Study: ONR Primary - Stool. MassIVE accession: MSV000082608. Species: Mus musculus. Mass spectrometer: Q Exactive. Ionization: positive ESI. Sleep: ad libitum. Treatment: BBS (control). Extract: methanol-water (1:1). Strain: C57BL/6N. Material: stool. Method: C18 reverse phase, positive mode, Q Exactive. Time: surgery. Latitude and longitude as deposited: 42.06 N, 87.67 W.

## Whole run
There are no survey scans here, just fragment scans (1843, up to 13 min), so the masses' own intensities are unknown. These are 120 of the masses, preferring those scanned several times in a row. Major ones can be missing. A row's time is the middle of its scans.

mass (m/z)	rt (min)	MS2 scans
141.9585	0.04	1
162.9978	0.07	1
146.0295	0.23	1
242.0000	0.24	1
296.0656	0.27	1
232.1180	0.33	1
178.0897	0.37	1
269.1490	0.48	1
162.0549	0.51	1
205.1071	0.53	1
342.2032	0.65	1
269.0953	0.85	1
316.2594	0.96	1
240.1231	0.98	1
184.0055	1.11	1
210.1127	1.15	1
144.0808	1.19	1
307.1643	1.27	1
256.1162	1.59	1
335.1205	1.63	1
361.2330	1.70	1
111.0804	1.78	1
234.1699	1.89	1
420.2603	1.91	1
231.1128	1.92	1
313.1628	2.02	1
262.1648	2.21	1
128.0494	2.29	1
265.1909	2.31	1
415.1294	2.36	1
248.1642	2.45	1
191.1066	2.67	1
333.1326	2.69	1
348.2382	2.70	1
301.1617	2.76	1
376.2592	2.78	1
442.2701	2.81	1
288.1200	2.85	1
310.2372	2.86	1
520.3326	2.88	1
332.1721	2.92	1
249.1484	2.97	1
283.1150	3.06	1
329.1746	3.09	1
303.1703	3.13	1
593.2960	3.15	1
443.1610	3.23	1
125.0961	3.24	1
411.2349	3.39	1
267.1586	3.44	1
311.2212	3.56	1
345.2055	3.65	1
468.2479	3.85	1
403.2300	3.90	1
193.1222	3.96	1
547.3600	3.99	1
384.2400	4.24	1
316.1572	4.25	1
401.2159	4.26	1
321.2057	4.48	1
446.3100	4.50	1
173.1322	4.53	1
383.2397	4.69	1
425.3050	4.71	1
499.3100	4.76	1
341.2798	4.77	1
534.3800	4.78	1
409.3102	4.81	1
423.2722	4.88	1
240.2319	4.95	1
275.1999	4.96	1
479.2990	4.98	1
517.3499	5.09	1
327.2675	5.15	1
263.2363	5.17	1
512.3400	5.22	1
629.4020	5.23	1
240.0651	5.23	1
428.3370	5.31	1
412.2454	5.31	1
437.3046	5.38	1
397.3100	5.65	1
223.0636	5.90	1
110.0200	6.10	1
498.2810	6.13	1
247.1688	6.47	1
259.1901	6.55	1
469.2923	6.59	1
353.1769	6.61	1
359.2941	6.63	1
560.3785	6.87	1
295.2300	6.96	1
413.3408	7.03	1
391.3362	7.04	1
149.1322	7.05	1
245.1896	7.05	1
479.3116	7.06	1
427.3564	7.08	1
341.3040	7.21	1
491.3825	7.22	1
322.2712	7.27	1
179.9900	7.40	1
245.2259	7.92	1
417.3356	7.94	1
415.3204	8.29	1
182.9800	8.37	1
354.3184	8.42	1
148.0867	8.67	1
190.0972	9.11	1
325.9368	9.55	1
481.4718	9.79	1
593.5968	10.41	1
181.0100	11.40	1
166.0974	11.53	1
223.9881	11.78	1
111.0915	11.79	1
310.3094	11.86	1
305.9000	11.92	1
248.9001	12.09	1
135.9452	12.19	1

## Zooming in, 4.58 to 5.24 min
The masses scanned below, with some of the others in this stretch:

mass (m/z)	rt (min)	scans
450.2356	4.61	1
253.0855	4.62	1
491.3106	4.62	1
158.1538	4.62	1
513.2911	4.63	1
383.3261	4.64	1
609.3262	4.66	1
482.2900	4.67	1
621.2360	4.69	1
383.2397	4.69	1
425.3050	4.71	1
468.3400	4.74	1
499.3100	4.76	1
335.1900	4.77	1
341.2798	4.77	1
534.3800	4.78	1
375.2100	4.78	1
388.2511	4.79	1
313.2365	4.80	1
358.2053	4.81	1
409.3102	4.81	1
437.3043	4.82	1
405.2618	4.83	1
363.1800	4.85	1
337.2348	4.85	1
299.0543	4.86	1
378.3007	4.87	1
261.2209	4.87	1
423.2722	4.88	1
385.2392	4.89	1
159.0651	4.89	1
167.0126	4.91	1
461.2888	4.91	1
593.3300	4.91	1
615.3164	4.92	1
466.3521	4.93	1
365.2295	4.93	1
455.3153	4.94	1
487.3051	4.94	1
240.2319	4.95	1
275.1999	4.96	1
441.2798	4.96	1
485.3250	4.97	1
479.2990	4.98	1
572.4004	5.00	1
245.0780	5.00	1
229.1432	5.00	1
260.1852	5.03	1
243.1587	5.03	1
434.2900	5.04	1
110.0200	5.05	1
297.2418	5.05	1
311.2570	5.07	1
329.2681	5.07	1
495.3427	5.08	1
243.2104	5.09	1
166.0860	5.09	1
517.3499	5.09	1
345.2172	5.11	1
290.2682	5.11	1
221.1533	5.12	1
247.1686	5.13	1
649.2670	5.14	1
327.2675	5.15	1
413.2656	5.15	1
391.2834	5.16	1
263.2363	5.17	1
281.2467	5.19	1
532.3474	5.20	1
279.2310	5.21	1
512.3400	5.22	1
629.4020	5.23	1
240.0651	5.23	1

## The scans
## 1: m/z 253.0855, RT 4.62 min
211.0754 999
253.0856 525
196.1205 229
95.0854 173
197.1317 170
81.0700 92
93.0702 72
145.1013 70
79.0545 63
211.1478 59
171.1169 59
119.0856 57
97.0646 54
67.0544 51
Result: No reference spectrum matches. Formula candidates: C16H13O3+, score 0.57. Under C16H13O3+: fragment formulas: 211.0754 C14H11O2+, 79.0545 C6H7+, 67.0544 C5H7+. Neutral losses: C2H2O to 211.0754.

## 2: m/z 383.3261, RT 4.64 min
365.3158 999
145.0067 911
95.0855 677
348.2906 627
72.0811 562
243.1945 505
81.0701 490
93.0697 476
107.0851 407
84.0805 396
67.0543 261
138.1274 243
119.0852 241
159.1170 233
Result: Ion formula probably C22H43N2O3+. (p = 0.55).
Peak formulas, by exact mass: 365.3158 = C22H41N2O2+ loss of H2O | 348.2906 = C22H38NO2+ loss of H2O + NH3 | 243.1945 = C14H27O3+ | 159.1170 = C12H15+ | 138.1274 = C9H16N+ | 119.0852 = C9H11+ | 107.0851 = C8H11+ | 95.0855 = C7H11+ | 93.0697 = C7H9+ | 84.0805 = C5H10N+ | 81.0701 = C6H9+ | 72.0811 = C4H10N+ | 67.0543 = C5H7+

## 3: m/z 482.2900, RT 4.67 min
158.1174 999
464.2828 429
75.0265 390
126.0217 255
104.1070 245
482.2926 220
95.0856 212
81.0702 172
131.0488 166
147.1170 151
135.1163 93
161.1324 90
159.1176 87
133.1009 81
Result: Ion formula probably C29H40NO5+. This ion alone may not settle the call. (p = 0.56).
Peak formulas, by exact mass: 482.2926 = C29H40NO5+ precursor | 161.1324 = C12H17+ | 159.1176 = C12H15+ | 158.1174 = C8H16NO2+ | 147.1170 = C11H15+ | 135.1163 = C10H15+ | 133.1009 = C10H13+ | 131.0488 = C9H7O+ | 104.1070 = C5H14NO+ | 95.0856 = C7H11+ | 81.0702 = C6H9+

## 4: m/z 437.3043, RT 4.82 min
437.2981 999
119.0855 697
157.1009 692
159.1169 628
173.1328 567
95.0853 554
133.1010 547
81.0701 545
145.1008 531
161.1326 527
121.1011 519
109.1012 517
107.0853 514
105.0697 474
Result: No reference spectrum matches. No confident formula. Low-mass fragments fit 173.1328 C13H17+, 161.1326 C12H17+, 159.1169 C12H15+, 157.1009 C12H13+, 145.1008 C11H13+, 133.1010 C10H13+, 121.1011 C9H13+, 119.0855 C9H11+, 109.1012 C8H13+, 107.0853 C8H11+, 105.0697 C8H9+, 95.0853 C7H11+, 81.0701 C6H9+.

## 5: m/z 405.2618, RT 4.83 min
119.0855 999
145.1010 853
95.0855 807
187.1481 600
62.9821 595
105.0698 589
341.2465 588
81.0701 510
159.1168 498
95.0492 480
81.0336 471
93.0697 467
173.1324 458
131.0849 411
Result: Ion formula probably C24H37O5+. This scan alone may not settle the call. (p = 0.85).
Peak formulas, by exact mass: 341.2465 = C23H33O2+ loss of CH2O2 + H2O | 187.1481 = C14H19+ | 173.1324 = C13H17+ | 159.1168 = C12H15+ | 145.1010 = C11H13+ | 131.0849 = C10H11+ | 119.0855 = C9H11+ | 105.0698 = C8H9+ | 95.0855 = C7H11+ | 95.0492 = C6H7O+ | 93.0697 = C7H9+ | 81.0701 = C6H9+ | 81.0336 = C5H5O+

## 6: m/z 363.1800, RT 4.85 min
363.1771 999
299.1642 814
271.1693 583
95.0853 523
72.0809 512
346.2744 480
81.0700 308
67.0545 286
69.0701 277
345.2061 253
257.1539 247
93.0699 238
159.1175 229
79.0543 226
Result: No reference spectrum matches. No confident formula. Neutral losses: CH2O2 + H2O to 299.1642. Low-mass fragments fit 95.0853 C7H11+, 93.0699 C7H9+, 81.0700 C6H9+, 79.0543 C6H7+, 72.0809 C4H10N+, 69.0701 C5H9+, 67.0545 C5H7+.

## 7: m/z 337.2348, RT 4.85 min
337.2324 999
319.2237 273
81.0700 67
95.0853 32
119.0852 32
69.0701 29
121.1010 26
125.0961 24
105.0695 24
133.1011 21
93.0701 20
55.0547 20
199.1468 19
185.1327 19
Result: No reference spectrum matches. Formula candidates: C18H34NaO4+, score 0.39. Neutral losses: H2O to 319.2237. Low-mass fragments fit 133.1011 C10H13+, 125.0961 C8H13O+, 121.1010 C9H13+, 119.0852 C9H11+, 105.0695 C8H9+, 95.0853 C7H11+, 93.0701 C7H9+, 81.0700 C6H9+, 69.0701 C5H9+, 55.0547 C4H7+.

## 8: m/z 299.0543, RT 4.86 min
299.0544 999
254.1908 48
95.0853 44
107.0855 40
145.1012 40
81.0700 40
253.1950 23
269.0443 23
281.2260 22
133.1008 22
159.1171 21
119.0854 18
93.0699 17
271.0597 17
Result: Composition C16H11O6+; not identified further. This scan alone may not settle the call.

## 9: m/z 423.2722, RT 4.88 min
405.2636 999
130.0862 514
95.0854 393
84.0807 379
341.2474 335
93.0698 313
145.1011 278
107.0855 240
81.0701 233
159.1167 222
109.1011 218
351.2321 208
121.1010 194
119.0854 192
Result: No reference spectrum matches. No confident formula. Low-mass fragments fit 159.1167 C12H15+, 145.1011 C11H13+, 130.0862 C6H12NO2+, 121.1010 C9H13+, 119.0854 C9H11+, 109.1011 C8H13+, 107.0855 C8H11+, 95.0854 C7H11+, 93.0698 C7H9+, 84.0807 C5H10N+, 81.0701 C6H9+. Commonly read as 84.0807 (lysine or pipecolate immonium), though other structures fit.

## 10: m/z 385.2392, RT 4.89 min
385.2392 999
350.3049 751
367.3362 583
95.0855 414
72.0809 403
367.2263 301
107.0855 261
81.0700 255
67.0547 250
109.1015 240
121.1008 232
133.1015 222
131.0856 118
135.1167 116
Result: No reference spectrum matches. No confident formula. Low-mass fragments fit 135.1167 C10H15+, 133.1015 C10H13+, 131.0856 C10H11+, 121.1008 C9H13+, 109.1015 C8H13+, 107.0855 C8H11+, 95.0855 C7H11+, 81.0700 C6H9+, 72.0809 C4H10N+, 67.0547 C5H7+.

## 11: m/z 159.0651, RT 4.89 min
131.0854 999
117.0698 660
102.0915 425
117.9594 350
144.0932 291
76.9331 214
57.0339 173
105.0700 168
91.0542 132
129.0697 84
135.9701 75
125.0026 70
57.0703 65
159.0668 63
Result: Reads as inorganic or metal-containing ion. This scan alone may not settle the call. (p = 0.78)

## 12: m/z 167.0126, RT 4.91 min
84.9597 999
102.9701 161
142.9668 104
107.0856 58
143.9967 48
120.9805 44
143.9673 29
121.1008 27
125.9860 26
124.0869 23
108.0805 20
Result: Reads as inorganic or metal-containing ion. (p = 0.80)

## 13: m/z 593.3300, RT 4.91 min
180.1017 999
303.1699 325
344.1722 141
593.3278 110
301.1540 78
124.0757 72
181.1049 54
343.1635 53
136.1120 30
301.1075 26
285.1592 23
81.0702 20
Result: Tentatively Urobilinogen, CCC1=C(C)C(Cc2[nH]c(Cc3[nH]c(CC4NC(=O)C(C)=C4CC)c(C)c3CCC(=O)O)c(CCC(=O)O)c2C)NC1=O (C33H44N4O6, [M+H]+). (p = 0.69). Likely class: Tetrapyrroles and derivatives.
Peak formulas, by exact mass: 593.3278 = C33H45N4O6+ precursor | 344.1722 = C19H24N2O4+• | 343.1635 = C19H23N2O4+ | 303.1699 = C17H23N2O3+ | 301.1540 = C17H21N2O3+ | 180.1017 = C10H14NO2+ | 124.0757 = C7H10NO+
Possible structures for C33H44N4O6 [M+H]+ (probability): Urobilinogen, CCC1=C(C)C(Cc2[nH]c(Cc3[nH]c(CC4NC(=O)C(C)=C4CC)c(C)c3CCC(=O)O)c(CCC(=O)O)c2C)NC1=O 69% | CCC1=C(C)C(Cc2[nH]c(Cc3[nH]c(CC4NC(=O)C(CC)=C4C)c(C)c3CCC(=O)O)c(CCC(=O)O)c2C)NC1=O 6% | other 25%

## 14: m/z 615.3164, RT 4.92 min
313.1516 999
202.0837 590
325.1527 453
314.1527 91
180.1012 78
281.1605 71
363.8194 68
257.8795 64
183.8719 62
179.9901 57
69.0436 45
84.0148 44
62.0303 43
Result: Likely Urobilinogen, CCC1=C(C)C(Cc2[nH]c(Cc3[nH]c(CC4NC(=O)C(C)=C4CC)c(C)c3CCC(=O)O)c(CCC(=O)O)c2C)NC1=O (C33H44N4O6, [M+Na]+). (p = 0.72).
Peak formulas, by exact mass: 325.1527 = C17H22N2NaO3+ | 281.1605 = C13H21N4O3+ | 202.0837 = C10H13NNaO2+ | 180.1012 = C10H14NO2+ | 179.9901 = C5H3NNaO5+
Possible structures for C33H44N4O6 [M+Na]+ (probability): Urobilinogen, CCC1=C(C)C(Cc2[nH]c(Cc3[nH]c(CC4NC(=O)C(C)=C4CC)c(C)c3CCC(=O)O)c(CCC(=O)O)c2C)NC1=O 72% | CCC1=C(C)C(Cc2[nH]c(Cc3[nH]c(CC4NC(=O)C(CC)=C4C)c(C)c3CCC(=O)O)c(CCC(=O)O)c2C)NC1=O 8% | other 20%

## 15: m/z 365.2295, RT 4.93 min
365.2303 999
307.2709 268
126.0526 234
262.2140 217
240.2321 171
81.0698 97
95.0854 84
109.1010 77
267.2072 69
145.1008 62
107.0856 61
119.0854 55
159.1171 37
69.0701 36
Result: Ion C19H34NaO5+, likely [M+Na]+ of C19H34O5; structure open. This ion alone may not settle the call. (p = 0.75).
Peak formulas, by exact mass: 365.2303 = C19H34NaO5+ precursor | 159.1171 = C12H15+ | 145.1008 = C11H13+ | 119.0854 = C9H11+ | 109.1010 = C8H13+ | 107.0856 = C8H11+ | 95.0854 = C7H11+ | 81.0698 = C6H9+ | 69.0701 = C5H9+

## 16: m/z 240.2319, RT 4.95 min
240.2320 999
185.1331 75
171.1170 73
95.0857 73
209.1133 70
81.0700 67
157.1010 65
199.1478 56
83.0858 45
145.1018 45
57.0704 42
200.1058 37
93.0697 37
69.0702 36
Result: Ion formula probably C15H30NO+.

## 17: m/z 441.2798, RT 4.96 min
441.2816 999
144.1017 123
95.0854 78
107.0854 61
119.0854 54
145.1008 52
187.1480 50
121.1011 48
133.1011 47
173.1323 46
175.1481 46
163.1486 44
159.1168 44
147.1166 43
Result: Ion formula probably C20H43NO7P+. What was isolated is the M+1 isotope of that ion. (p = 0.61)

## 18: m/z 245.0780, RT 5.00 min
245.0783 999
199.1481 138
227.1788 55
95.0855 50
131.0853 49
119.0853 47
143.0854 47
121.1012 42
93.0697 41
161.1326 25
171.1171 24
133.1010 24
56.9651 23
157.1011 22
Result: Ion C12H14NaO4+, likely [M+Na]+ of C12H14O4; structure open. (p = 0.74).
Peak formulas, by exact mass: 245.0783 = C12H14NaO4+ precursor | 143.0854 = C11H11+ | 133.1010 = C10H13+ | 131.0853 = C10H11+ | 121.1012 = C9H13+ | 119.0853 = C9H11+ | 95.0855 = C7H11+ | 93.0697 = C7H9+

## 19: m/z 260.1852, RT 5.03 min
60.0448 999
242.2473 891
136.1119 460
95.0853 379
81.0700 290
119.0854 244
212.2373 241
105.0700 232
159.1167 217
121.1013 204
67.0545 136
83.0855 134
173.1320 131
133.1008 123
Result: Ion formula probably C13H26NO4+. This ion alone may not settle the call. (p = 0.87).
Peak formulas, by exact mass: 159.1167 = C12H15+ | 133.1008 = C10H13+ | 121.1013 = C9H13+ | 119.0854 = C9H11+ | 105.0700 = C8H9+ | 95.0853 = C7H11+ | 83.0855 = C6H11+ | 81.0700 = C6H9+ | 67.0545 = C5H7+

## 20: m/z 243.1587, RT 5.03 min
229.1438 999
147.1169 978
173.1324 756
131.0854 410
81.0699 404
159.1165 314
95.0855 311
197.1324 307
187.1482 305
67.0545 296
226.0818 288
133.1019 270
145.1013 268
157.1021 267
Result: Ion C13H23O4+, likely [M+H]+ of C13H22O4; structure open. (p = 0.77).
Peak formulas, by exact mass: 229.1438 = C12H21O4+ loss of CH2 | 159.1165 = C12H15+ | 147.1169 = C11H15+ | 145.1013 = C11H13+ | 133.1019 = C10H13+ | 131.0854 = C10H11+ | 95.0855 = C7H11+ | 81.0699 = C6H9+ | 67.0545 = C5H7+

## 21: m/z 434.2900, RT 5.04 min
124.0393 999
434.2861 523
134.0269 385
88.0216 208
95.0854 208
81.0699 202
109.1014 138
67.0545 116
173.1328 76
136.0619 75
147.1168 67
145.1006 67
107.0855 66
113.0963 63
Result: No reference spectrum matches. No confident formula. Low-mass fragments fit 173.1328 C13H17+, 147.1168 C11H15+, 145.1006 C11H13+, 124.0393 C6H6NO2+, 113.0963 C7H13O+, 109.1014 C8H13+, 107.0855 C8H11+, 95.0854 C7H11+, 81.0699 C6H9+, 67.0545 C5H7+.

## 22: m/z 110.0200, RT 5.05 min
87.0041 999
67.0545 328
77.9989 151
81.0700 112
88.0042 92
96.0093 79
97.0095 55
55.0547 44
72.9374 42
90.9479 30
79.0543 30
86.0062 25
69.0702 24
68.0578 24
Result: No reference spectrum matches. No confident formula.

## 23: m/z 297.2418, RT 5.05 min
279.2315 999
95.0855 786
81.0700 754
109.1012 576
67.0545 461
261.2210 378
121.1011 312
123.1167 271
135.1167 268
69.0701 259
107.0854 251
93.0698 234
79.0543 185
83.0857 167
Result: A weak lead: FA 18:1;O2, C18H34O4, [M+H-H2O]+. (p = 0.55).
Peak formulas, by exact mass: 279.2315 = C18H31O2+ loss of H2O | 261.2210 = C18H29O+ loss of 2 H2O | 135.1167 = C10H15+ | 123.1167 = C9H15+ | 121.1011 = C9H13+ | 109.1012 = C8H13+ | 107.0854 = C8H11+ | 95.0855 = C7H11+ | 93.0698 = C7H9+ | 83.0857 = C6H11+ | 81.0700 = C6H9+ | 79.0543 = C6H7+ | 69.0701 = C5H9+ | 67.0545 = C5H7+

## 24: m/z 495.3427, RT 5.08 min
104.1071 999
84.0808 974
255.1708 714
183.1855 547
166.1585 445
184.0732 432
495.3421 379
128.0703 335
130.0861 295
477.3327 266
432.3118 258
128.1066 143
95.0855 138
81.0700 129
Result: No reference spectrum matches. Formula candidates: C27H47N2O6+, score 0.85. Top candidate: [M+H]+ of C27H46N2O6. Under C27H47N2O6+: fragments: 477.3327 C27H45N2O5+, 432.3118 C26H42NO4+, 255.1708 C13H23N2O3+, 183.1855 C11H23N2+, 166.1585 C11H20N+, 130.0861 C6H12NO2+, 128.1066 C7H14NO+, 128.0703 C6H10NO2+, 104.1071 C5H14NO+, 95.0855 C7H11+, 84.0808 C5H10N+, 81.0700 C6H9+. Neutral losses: H2O to 477.3327.

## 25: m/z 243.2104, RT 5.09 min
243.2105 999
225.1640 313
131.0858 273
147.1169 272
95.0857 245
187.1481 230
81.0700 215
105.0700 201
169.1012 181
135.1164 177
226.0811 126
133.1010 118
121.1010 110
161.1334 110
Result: Ion formula probably C18H27+. (p = 0.80).
Peak formulas, by exact mass: 243.2105 = C18H27+ precursor | 187.1481 = C14H19+ loss of C4H8 | 147.1169 = C11H15+ loss of C7H12 | 135.1164 = C10H15+ | 133.1010 = C10H13+ | 131.0858 = C10H11+ | 121.1010 = C9H13+ | 105.0700 = C8H9+ | 95.0857 = C7H11+ | 81.0700 = C6H9+

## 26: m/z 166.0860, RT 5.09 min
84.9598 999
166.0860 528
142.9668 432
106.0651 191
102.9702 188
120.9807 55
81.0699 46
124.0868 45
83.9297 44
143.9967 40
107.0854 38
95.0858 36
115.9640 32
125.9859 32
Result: Composition C9H12NO2+; not identified further. Much of the strong signal is not assigned to this ion.

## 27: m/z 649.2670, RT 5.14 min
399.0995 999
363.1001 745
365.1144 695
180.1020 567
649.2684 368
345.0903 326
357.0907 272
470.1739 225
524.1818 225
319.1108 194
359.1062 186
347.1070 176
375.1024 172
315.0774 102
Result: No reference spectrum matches. Formula candidates: C40H38N2NaO5+, score 0.17.

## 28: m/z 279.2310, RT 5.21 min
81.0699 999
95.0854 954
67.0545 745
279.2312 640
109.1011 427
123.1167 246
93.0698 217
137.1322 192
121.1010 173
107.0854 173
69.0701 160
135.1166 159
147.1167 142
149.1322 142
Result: Composition C18H31O2+; not identified further. (p = 1.00).
Peak formulas, by exact mass: 279.2312 = C18H31O2+ precursor | 149.1322 = C11H17+ | 147.1167 = C11H15+ | 137.1322 = C10H17+ | 135.1166 = C10H15+ | 123.1167 = C9H15+ | 121.1010 = C9H13+ | 109.1011 = C8H13+ | 107.0854 = C8H11+ | 95.0854 = C7H11+ | 93.0698 = C7H9+ | 81.0699 = C6H9+ | 69.0701 = C5H9+ | 67.0545 = C5H7+

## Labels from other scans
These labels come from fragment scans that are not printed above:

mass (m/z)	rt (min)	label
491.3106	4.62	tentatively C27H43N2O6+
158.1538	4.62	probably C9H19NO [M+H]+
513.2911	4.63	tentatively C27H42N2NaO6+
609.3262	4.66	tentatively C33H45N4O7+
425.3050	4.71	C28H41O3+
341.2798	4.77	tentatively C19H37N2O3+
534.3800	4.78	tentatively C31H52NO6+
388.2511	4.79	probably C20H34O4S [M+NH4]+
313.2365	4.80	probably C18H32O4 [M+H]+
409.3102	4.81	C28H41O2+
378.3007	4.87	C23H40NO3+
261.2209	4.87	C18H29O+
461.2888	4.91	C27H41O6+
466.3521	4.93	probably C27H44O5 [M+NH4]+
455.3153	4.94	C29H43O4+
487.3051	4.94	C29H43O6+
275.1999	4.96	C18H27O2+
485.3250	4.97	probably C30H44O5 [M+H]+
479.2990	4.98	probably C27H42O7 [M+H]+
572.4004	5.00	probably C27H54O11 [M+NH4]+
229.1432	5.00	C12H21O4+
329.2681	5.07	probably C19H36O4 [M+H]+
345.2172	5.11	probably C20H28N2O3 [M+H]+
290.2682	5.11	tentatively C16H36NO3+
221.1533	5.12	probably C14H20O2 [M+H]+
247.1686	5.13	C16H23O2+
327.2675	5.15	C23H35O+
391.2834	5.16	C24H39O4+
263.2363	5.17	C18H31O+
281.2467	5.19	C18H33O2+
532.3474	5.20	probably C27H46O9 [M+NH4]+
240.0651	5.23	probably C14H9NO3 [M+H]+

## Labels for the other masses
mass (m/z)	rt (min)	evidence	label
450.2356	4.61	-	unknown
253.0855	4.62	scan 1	unknown
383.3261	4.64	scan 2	tentatively C22H43N2O3+
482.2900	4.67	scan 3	tentatively C29H40NO5+
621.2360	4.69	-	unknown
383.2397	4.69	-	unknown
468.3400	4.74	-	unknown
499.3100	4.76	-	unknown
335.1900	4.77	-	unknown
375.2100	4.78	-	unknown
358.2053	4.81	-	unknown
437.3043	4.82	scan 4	unknown
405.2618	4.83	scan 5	tentatively C24H37O5+
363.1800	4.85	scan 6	unknown
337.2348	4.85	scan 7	unknown
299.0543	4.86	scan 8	probably C16H11O6+
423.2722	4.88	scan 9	unknown
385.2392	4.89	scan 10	unknown
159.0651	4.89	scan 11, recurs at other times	probably an inorganic or metal-containing ion (perhaps background, or a peak's tail)
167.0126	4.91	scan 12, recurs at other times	probably an inorganic or metal-containing ion (perhaps background, or a peak's tail)
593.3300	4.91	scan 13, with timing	tentatively Urobilinogen, C33H44N4O6 [M+H]+, though it may just be [M+K]+ of the molecule that gives 572.4004 (C27H54O11)
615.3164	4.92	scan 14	likely Urobilinogen, C33H44N4O6 [M+Na]+
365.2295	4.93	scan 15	probably C19H34O5 [M+Na]+
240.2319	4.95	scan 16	tentatively C15H30NO+
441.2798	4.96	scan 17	perhaps an isotope peak of C20H43NO7P+
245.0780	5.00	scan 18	probably C12H14O4 [M+Na]+
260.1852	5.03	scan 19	tentatively C13H26NO4+
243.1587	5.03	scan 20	probably C13H22O4 [M+H]+
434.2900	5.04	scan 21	unknown
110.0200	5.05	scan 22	unknown
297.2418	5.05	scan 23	tentatively FA 18:1;O2, C18H34O4 [M+H-H2O]+
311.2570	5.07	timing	probably [M+H-H2O]+ of the molecule that gives 329.2681 (C19H36O4)
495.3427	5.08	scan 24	unknown
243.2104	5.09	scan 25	tentatively C18H27+
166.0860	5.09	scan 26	probably C9H12NO2+ (the spectrum may be mixed)
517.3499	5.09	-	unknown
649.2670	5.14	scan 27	unknown
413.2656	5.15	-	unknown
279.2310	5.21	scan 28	C18H31O2+
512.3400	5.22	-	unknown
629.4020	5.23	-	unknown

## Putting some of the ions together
- At 5.07 min, 2 masses probably come from one molecule, C19H36O4: 329.2681 [M+H]+ and 311.2570 [M+H-H2O]+.